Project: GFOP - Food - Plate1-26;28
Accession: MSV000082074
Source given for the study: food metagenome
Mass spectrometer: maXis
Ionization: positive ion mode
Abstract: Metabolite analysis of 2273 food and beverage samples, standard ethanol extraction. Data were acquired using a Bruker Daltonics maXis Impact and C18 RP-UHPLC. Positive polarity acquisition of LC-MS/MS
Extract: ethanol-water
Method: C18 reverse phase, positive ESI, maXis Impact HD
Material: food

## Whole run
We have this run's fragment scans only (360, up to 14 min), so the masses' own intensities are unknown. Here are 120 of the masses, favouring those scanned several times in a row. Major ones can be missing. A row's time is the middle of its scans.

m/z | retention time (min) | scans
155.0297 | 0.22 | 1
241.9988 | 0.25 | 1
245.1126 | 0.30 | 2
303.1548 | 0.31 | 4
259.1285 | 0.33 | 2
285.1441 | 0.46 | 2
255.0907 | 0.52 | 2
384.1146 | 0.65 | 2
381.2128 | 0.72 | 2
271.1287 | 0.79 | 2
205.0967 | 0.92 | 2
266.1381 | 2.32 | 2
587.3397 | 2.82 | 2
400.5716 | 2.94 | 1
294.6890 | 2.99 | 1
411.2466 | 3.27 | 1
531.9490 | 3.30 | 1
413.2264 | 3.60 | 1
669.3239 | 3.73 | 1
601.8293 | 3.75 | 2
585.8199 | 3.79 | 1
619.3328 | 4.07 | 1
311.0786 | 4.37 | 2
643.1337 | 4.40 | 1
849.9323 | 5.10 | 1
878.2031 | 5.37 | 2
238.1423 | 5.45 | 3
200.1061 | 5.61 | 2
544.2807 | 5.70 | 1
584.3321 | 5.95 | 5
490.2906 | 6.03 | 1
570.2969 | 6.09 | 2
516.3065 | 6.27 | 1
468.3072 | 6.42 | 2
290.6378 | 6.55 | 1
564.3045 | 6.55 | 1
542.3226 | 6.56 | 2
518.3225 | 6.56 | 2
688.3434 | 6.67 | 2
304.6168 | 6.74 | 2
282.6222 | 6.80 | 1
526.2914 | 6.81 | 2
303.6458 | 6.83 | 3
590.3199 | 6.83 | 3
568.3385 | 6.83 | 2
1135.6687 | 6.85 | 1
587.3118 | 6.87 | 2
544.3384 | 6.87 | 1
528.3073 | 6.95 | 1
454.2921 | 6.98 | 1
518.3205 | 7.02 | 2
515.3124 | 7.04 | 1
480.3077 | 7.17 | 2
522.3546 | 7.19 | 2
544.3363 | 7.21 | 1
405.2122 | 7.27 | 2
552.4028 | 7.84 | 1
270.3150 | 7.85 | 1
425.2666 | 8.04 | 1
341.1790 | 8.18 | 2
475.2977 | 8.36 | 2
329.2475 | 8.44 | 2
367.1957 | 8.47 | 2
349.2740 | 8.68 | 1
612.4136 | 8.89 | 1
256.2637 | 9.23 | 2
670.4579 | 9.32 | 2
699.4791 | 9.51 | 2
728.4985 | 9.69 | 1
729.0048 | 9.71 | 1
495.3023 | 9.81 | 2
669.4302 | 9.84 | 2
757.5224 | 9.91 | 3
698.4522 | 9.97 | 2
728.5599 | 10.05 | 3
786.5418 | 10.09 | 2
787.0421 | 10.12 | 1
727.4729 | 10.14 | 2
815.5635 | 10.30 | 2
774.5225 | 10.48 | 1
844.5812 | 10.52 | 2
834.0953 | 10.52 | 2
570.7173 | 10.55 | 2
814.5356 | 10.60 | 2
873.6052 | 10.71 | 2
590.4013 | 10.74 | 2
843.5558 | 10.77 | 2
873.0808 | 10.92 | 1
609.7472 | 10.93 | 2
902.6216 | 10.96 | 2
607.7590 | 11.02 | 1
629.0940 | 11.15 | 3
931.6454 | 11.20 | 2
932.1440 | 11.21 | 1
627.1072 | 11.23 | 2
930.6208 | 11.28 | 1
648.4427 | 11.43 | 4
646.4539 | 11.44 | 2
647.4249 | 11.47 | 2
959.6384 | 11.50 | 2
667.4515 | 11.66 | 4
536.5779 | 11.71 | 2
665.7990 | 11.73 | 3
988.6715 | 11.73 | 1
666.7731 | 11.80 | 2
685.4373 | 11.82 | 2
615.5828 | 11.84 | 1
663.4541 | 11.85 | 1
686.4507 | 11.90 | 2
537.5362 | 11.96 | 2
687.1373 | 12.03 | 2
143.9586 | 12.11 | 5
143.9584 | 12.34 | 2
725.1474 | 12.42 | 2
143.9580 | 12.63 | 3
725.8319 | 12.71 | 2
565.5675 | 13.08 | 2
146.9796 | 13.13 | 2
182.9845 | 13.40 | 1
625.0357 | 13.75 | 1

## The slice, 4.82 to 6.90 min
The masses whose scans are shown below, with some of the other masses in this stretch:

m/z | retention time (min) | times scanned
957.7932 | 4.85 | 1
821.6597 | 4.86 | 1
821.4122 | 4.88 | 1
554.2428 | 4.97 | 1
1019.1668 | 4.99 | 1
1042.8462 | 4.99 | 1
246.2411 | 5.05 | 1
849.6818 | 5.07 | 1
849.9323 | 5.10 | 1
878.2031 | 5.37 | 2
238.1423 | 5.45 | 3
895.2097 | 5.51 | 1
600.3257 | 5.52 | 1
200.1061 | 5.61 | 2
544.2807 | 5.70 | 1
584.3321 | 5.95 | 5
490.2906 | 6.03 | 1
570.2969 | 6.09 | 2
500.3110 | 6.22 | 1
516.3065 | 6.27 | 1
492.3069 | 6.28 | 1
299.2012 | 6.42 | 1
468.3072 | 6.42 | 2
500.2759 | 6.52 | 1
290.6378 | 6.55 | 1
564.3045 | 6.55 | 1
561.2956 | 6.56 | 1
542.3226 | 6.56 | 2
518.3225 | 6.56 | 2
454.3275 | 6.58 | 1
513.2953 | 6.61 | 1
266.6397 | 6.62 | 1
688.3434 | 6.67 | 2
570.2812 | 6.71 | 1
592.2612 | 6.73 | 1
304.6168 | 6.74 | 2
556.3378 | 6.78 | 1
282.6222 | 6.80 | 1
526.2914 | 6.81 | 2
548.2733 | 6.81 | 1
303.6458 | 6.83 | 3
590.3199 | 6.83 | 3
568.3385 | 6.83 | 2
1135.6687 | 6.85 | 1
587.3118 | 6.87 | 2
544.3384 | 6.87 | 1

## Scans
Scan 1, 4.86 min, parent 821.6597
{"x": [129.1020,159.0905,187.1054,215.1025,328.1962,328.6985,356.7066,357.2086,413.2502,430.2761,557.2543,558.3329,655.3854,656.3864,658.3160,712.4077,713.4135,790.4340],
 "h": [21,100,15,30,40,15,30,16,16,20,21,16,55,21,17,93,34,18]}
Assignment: By mass alone: 159.0905 C10H11N2+, 129.1020 C6H13N2O+. No confident formula. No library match.

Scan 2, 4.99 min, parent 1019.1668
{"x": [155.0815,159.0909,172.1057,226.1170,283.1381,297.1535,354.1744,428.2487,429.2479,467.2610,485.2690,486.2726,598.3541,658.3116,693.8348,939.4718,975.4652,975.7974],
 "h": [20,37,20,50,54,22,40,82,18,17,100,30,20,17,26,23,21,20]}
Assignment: By mass alone: 159.0909 C10H11N2+. No confident formula. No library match.

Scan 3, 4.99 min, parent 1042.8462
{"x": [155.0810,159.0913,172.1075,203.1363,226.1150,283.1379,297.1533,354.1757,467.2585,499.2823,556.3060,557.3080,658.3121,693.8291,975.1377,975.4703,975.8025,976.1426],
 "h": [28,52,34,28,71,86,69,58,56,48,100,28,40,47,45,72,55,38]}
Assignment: By mass alone: 159.0913 C10H11N2+, 155.0810 C7H11N2O2+. No confident formula. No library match.

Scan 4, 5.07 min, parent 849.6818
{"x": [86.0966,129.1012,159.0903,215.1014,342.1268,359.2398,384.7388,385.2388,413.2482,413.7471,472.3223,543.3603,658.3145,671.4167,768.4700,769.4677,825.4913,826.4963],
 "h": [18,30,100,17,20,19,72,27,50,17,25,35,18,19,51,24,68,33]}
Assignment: By mass alone: 159.0903 C10H11N2+, 86.0966 C5H12N+. No confident formula. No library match.

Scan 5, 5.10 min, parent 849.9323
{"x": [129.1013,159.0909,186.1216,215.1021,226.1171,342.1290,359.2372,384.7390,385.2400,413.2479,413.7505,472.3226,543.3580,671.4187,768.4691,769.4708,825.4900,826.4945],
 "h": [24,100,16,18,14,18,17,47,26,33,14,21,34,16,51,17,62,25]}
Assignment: By mass alone: 159.0909 C10H11N2+. No confident formula. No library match.

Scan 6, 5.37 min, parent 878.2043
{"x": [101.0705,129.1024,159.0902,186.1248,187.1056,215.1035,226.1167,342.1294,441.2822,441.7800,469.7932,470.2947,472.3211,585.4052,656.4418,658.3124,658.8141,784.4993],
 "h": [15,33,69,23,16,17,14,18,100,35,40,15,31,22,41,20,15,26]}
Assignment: By mass alone: 129.1024 C6H13N2O+, 101.0705 C4H9N2O+. No confident formula. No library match.

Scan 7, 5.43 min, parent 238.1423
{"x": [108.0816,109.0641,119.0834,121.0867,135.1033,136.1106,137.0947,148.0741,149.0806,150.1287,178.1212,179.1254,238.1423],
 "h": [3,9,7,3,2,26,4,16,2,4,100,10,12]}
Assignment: Likely formula C13H19NO3 ([M+H]+, ion C13H20NO3+). A better scan would help confirm this. Confidence 0.78.
Assigned peaks:
238.1423 = C13H20NO3+ precursor
178.1212 = C11H16NO+ loss of C2H4O2
148.0741 = C9H10NO+ loss of C4H10O2
137.0947 = C9H13O+
136.1106 = C9H14N+
109.0641 = C7H9O+

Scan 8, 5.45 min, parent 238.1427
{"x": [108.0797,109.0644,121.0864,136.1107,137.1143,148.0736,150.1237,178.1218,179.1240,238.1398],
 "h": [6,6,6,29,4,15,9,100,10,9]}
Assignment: Likely formula C13H19NO3 ([M+H]+, ion C13H20NO3+). A better scan would help confirm this. Confidence 0.79.
Assigned peaks:
178.1218 = C11H16NO+ loss of C2H4O2
136.1107 = C9H14N+
121.0864 = C5H13O3+
109.0644 = C7H9O+
108.0797 = C7H10N+

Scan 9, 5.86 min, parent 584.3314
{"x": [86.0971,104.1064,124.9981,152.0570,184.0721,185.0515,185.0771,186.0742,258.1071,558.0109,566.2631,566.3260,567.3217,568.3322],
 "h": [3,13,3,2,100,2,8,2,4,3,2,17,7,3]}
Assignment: Likely formula C30H50NO8P ([M+H]+, ion C30H51NO8P+). A better scan would help confirm this. Confidence 0.87.
Assigned peaks:
184.0721 = C5H15NO4P+
104.1064 = C5H14NO+

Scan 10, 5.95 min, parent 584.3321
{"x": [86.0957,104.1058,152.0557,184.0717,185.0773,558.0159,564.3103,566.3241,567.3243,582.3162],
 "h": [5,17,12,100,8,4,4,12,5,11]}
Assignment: Likely formula C30H50NO8P ([M+H]+, ion C30H51NO8P+). Confidence 0.92. Class: Glycerophospholipids.
Assigned peaks:
566.3241 = C30H49NO7P+ loss of H2O
184.0717 = C5H15NO4P+
152.0557 = C4H10NO5+
104.1058 = C5H14NO+
86.0957 = C5H12N+

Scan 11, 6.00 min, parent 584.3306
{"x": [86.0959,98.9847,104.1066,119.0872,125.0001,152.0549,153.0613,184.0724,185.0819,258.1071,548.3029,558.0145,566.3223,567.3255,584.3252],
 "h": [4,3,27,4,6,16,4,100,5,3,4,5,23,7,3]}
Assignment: Likely formula C30H50NO8P ([M+H]+, ion C30H51NO8P+). Confidence 0.92.
Assigned peaks:
566.3223 = C30H49NO7P+ loss of H2O
184.0724 = C5H15NO4P+
152.0549 = C4H10NO5+
125.0001 = C2H6O4P+
104.1066 = C5H14NO+

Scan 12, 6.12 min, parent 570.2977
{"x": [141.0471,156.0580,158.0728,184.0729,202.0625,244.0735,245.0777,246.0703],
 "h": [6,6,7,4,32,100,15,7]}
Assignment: Candidate ion formulas, none certain: C31H44N3O5S+ 0.10. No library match.

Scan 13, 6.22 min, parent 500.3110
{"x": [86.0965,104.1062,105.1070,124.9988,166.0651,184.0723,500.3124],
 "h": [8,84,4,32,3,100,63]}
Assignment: The ion is C26H47NO6P+. Confidence 0.97. Class: Glycerophospholipids.
Assigned peaks:
500.3124 = C26H47NO6P+ precursor
184.0723 = C5H15NO4P+
124.9988 = C2H6O4P+
104.1062 = C5H14NO+
86.0965 = C5H12N+

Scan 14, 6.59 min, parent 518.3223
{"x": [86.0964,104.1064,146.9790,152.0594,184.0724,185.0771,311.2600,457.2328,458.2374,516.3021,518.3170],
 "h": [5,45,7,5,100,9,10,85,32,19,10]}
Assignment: Likely formula C26H48NO7P ([M+H]+, ion C26H49NO7P+). Confidence 0.85.
Assigned peaks:
518.3170 = C26H49NO7P+ precursor
184.0724 = C5H15NO4P+
104.1064 = C5H14NO+
86.0964 = C5H12N+

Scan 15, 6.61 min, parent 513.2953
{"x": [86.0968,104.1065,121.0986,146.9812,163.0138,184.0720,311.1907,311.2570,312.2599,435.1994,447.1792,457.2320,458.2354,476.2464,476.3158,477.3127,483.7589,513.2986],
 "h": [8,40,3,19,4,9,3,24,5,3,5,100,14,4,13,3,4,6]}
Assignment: Ion formula probably C27H46O7P+. This ion alone may not settle the call. Confidence 0.53.
Assigned peaks:
513.2986 = C27H46O7P+ precursor
457.2320 = C23H38O7P+ loss of C4H8
311.2570 = C19H35O3+

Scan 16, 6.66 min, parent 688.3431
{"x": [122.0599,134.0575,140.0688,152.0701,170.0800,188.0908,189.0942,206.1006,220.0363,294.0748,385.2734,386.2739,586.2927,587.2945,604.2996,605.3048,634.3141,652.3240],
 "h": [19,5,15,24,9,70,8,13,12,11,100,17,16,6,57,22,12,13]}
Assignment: Tentatively CCC=CCC=CCC=CCC=CCC=CCC=CCCC(=O)OC(CO)COP(=O)(O)OCCNCC1(O)OCC(O)C(O)C1O or a related isomer (C33H54NO12P, [M+H]+). Confidence 0.51.
Chance of each structure for C33H54NO12P [M+H]+:
CCC=CCC=CCC=CCC=CCC=CCC=CCCC(=O)OC(CO)COP(=O)(O)OCCNCC1(O)OCC(O)C(O)C1O (0.37)
CCC=CCC=CCC=CCC=CCC=CCC=CCCC(=O)OCC(O)COP(=O)(O)OCCNCC1(O)OCC(O)C(O)C1O (0.33)
none of these (0.30)
Assigned peaks:
652.3240 = C33H51NO10P+ loss of 2 H2O
634.3141 = C33H49NO9P+ loss of 3 H2O
604.2996 = C32H47NO8P+
586.2927 = C32H45NO7P+
385.2734 = C25H37O3+
294.0748 = C17H12NO4+
220.0363 = C7H11NO5P+
206.1006 = C8H16NO5+
188.0908 = C8H14NO4+
170.0800 = C8H12NO3+
152.0701 = C8H10NO2+
122.0599 = C7H8NO+

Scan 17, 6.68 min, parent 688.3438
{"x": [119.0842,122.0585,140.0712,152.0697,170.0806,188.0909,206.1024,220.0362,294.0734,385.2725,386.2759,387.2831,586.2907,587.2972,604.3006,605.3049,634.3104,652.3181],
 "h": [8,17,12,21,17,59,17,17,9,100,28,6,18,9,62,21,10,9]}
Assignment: Tentatively CCC=CCC=CCC=CCC=CCC=CCC=CCCC(=O)OC(CO)COP(=O)(O)OCCNCC1(O)OCC(O)C(O)C1O or a related isomer (C33H54NO12P, [M+H]+). Confidence 0.51.
Chance of each structure for C33H54NO12P [M+H]+:
CCC=CCC=CCC=CCC=CCC=CCC=CCCC(=O)OC(CO)COP(=O)(O)OCCNCC1(O)OCC(O)C(O)C1O (0.37)
CCC=CCC=CCC=CCC=CCC=CCC=CCCC(=O)OCC(O)COP(=O)(O)OCCNCC1(O)OCC(O)C(O)C1O (0.33)
none of these (0.30)
Assigned peaks:
634.3104 = C33H49NO9P+ loss of 3 H2O
604.3006 = C32H47NO8P+
587.2972 = C29H48O10P+
586.2907 = C32H45NO7P+
385.2725 = C25H37O3+
294.0734 = C10H17NO7P+
220.0362 = C7H11NO5P+
206.1024 = C8H16NO5+
188.0909 = C8H14NO4+
170.0806 = C8H12NO3+
152.0697 = C8H10NO2+
119.0842 = C9H11+

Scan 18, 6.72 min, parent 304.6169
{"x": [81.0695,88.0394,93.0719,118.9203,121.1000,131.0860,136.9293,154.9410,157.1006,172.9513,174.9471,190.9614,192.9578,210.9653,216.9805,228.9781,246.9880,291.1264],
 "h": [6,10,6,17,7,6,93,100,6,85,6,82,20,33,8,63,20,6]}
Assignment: Likely inorganic or metal-containing ion. Confidence 0.80.

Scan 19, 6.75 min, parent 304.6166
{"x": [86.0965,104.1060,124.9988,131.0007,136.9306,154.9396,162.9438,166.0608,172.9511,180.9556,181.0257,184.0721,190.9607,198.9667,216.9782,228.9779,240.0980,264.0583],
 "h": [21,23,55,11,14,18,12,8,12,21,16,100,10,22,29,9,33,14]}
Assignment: Likely inorganic or metal-containing ion. A better scan would help confirm this. Confidence 0.78.

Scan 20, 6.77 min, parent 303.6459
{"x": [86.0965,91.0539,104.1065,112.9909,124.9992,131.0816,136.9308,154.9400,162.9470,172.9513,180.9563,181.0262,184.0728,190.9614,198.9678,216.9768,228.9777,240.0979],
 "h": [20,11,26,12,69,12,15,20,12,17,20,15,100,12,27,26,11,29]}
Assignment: By mass alone: 91.0539 C7H7+, 86.0965 C5H12N+. No confident formula. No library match.

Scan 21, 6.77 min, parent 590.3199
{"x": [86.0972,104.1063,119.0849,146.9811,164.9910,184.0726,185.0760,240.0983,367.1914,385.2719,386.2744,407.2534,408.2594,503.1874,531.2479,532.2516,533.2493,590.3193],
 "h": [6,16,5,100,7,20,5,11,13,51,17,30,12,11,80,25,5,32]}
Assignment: Tentatively the lipid LPC 22:6 (C30H50NO7P, [M+Na]+). Confidence 0.66.
Assigned peaks:
590.3193 = C30H50NNaO7P+ precursor
531.2479 = C27H41NaO7P+ loss of C3H9N
385.2719 = C25H37O3+
164.9910 = C2H7NaO5P+
146.9811 = C2H5NaO4P+
119.0849 = C9H11+
104.1063 = C5H14NO+

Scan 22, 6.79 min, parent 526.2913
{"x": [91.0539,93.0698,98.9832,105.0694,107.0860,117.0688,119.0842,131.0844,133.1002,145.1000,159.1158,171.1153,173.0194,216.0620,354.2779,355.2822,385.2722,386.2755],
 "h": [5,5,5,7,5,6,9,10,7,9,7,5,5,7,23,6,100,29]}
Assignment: Fragments are those of a lysophosphatidylethanolamine. Mass fits LPE 22:6, C27H44NO7P, as [M+H]+. The chain is known only by its carbons and double bonds.
Assigned peaks:
385.2722 = C25H37O3+
354.2779 = C24H36NO+
216.0620 = C5H15NO6P+
173.0194 = C3H10O6P+
171.1153 = C13H15+
159.1158 = C12H15+
145.1000 = C11H13+
133.1002 = C10H13+
131.0844 = C10H11+
119.0842 = C9H11+
117.0688 = C9H9+
107.0860 = C8H11+
105.0694 = C8H9+
98.9832 = H4O4P+
93.0698 = C7H9+
91.0539 = C7H7+

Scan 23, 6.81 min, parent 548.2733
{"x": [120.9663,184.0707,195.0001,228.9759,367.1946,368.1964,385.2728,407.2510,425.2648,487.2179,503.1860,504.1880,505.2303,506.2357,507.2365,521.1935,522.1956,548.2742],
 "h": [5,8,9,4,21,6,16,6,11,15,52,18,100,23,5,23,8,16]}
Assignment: Comes out with scan 22, and together they fit one molecule, C27H44NO7P, as [M+H]+ there and [M+Na]+ here. That would make the ion C27H44NNaO7P+.

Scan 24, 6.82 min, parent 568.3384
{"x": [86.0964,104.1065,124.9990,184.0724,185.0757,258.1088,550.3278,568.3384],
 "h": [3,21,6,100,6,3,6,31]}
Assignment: Elutes with scan 21, and together they fit one molecule, C30H50NO7P, as [M+Na]+ there and [M+H]+ here. [M+H]+ of LPC 22:6, C30H50NO7P (rule-based lipid annotation). Double-bond position and branching are not determined.
Assigned peaks:
568.3384 = C30H51NO7P+ precursor
550.3278 = C30H49NO6P+ loss of H2O
184.0724 = C5H15NO4P+
124.9990 = C2H6O4P+
104.1065 = C5H14NO+

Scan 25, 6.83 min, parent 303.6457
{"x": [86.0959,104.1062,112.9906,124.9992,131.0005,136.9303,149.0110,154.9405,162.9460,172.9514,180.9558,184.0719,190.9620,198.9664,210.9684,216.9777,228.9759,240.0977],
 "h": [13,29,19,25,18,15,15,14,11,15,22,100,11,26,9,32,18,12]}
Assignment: By mass alone: 86.0959 C5H12N+. No confident formula. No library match.

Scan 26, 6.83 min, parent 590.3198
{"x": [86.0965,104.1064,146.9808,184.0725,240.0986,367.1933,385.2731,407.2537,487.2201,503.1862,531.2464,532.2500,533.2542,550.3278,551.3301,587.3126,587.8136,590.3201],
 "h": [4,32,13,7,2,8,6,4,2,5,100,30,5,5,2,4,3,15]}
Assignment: Comes out with scan 24, and the two masses fit one molecule, C30H50NO7P, as [M+H]+ there and [M+Na]+ here. Tentatively the lipid LPC 22:6 (C30H50NO7P, [M+Na]+). Confidence 0.62.
Assigned peaks:
550.3278 = C30H49NO6P+ loss of HNaO
531.2464 = C27H41NaO7P+ loss of C3H9N
385.2731 = C25H37O3+
146.9808 = C2H5NaO4P+
104.1064 = C5H14NO+
86.0965 = C5H12N+

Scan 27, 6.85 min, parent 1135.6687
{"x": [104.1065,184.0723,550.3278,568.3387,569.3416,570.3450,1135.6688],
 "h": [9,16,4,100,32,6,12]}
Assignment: Elutes with scan 24, and together they fit one molecule, C30H50NO7P, as [M+H]+ there and [2M+H]+ here. The ion is then C60H101N2O14P2+.

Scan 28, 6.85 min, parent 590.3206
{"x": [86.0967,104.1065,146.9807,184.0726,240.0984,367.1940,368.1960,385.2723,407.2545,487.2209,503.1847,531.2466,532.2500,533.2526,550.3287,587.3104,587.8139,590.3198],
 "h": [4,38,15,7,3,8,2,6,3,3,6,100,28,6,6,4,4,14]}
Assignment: Elutes with scan 24, and together they fit one molecule, C30H50NO7P, as [M+H]+ there and [M+Na]+ here. Tentatively the lipid LPC 22:6 (C30H50NO7P, [M+Na]+). Confidence 0.62.
Assigned peaks:
550.3287 = C30H49NO6P+ loss of HNaO
531.2466 = C27H41NaO7P+ loss of C3H9N
385.2723 = C25H37O3+
146.9807 = C2H5NaO4P+
104.1065 = C5H14NO+

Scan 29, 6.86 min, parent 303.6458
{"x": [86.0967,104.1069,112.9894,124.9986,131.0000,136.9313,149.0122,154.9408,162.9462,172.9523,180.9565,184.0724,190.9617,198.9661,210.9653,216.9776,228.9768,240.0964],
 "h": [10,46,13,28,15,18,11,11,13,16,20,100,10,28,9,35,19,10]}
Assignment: By mass alone: 86.0967 C5H12N+. No confident formula. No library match.

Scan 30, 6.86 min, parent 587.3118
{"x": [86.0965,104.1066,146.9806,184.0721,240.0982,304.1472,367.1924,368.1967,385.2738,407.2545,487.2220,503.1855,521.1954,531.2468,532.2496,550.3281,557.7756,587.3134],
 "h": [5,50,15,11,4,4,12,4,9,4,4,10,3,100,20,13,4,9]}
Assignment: Precursor loses C4H8 to 531.2468. By mass alone: 104.1066 C5H14NO+, 86.0965 C5H12N+. No confident formula. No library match.

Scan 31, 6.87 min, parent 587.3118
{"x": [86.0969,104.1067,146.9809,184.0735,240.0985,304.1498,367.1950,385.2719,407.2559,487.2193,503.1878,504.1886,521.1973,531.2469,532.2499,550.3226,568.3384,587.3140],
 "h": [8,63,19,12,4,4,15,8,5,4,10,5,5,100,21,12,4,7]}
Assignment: Precursor loses C4H8 to 531.2469. By mass alone: 104.1067 C5H14NO+, 86.0969 C5H12N+. No confident formula. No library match.

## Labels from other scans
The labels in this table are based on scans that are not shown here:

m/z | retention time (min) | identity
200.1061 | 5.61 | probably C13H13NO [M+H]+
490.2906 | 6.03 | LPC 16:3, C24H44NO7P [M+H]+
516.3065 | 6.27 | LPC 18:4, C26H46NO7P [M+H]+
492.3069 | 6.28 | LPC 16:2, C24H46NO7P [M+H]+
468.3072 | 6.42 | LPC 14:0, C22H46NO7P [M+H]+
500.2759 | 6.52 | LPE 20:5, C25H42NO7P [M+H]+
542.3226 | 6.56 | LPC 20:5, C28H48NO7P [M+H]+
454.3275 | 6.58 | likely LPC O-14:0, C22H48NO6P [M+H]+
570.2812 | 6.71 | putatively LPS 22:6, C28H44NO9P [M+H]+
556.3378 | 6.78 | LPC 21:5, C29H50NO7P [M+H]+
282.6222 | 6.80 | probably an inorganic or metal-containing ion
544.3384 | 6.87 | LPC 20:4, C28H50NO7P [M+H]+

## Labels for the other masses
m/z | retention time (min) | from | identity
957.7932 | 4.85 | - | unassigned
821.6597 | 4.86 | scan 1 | unassigned
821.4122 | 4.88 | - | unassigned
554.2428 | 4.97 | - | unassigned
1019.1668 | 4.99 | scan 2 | unassigned
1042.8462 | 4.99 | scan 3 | unassigned
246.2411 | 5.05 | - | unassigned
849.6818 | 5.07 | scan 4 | unassigned
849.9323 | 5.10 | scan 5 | unassigned
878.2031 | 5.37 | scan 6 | unassigned
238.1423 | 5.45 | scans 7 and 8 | probably C13H19NO3 [M+H]+
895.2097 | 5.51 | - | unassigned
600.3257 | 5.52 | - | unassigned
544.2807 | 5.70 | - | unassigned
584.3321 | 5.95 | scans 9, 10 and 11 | probably C30H50NO8P [M+H]+
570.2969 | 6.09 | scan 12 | unassigned
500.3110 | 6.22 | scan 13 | C26H47NO6P+
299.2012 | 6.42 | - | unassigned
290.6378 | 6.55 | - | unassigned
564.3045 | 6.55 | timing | probably [M+Na]+ of the molecule that gives 542.3226 (LPC 20:5)
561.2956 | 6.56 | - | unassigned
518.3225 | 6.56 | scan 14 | probably C26H48NO7P [M+H]+
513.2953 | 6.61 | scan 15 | tentatively C27H46O7P+
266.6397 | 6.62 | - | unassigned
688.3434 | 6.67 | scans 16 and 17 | tentatively CCC=CCC=CCC=CCC=CCC=CCC=CCCC(=O)OC(CO)COP(=O)(O)OCCNCC1(O)OCC(O)C(O)C1O or an isomer, C33H54NO12P [M+H]+
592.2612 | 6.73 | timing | probably [M+Na]+ of the molecule that gives 570.2812 (putatively LPS 22:6)
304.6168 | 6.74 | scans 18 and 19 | probably an inorganic or metal-containing ion
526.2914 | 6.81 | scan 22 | LPE 22:6, C27H44NO7P [M+H]+
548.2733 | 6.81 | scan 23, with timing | probably [M+Na]+ of the molecule that gives 526.2914 (LPE 22:6)
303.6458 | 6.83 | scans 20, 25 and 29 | unassigned
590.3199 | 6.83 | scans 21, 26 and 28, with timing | probably [M+Na]+ of the molecule that gives 568.3385 (LPC 22:6)
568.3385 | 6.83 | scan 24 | LPC 22:6, C30H50NO7P [M+H]+
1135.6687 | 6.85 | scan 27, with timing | probably [2M+H]+ of the molecule that gives 568.3385 (LPC 22:6)
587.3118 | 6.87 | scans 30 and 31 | unassigned

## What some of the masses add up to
- At 6.56 min, 2 masses probably come from one molecule, LPC 20:5 (C28H48NO7P): 542.3226 [M+H]+ and 564.3045 [M+Na]+.
- At 6.71 min, 2 masses probably come from one molecule, putatively LPS 22:6 (C28H44NO9P): 570.2812 [M+H]+ and 592.2612 [M+Na]+.
- At 6.81 min, 2 masses probably come from one molecule, LPE 22:6 (C27H44NO7P): 526.2914 [M+H]+ and 548.2733 [M+Na]+.
- At 6.83 min, 3 masses probably come from one molecule, LPC 22:6 (C30H50NO7P): 568.3385 [M+H]+, 590.3199 [M+Na]+ and 1135.6687 [2M+H]+.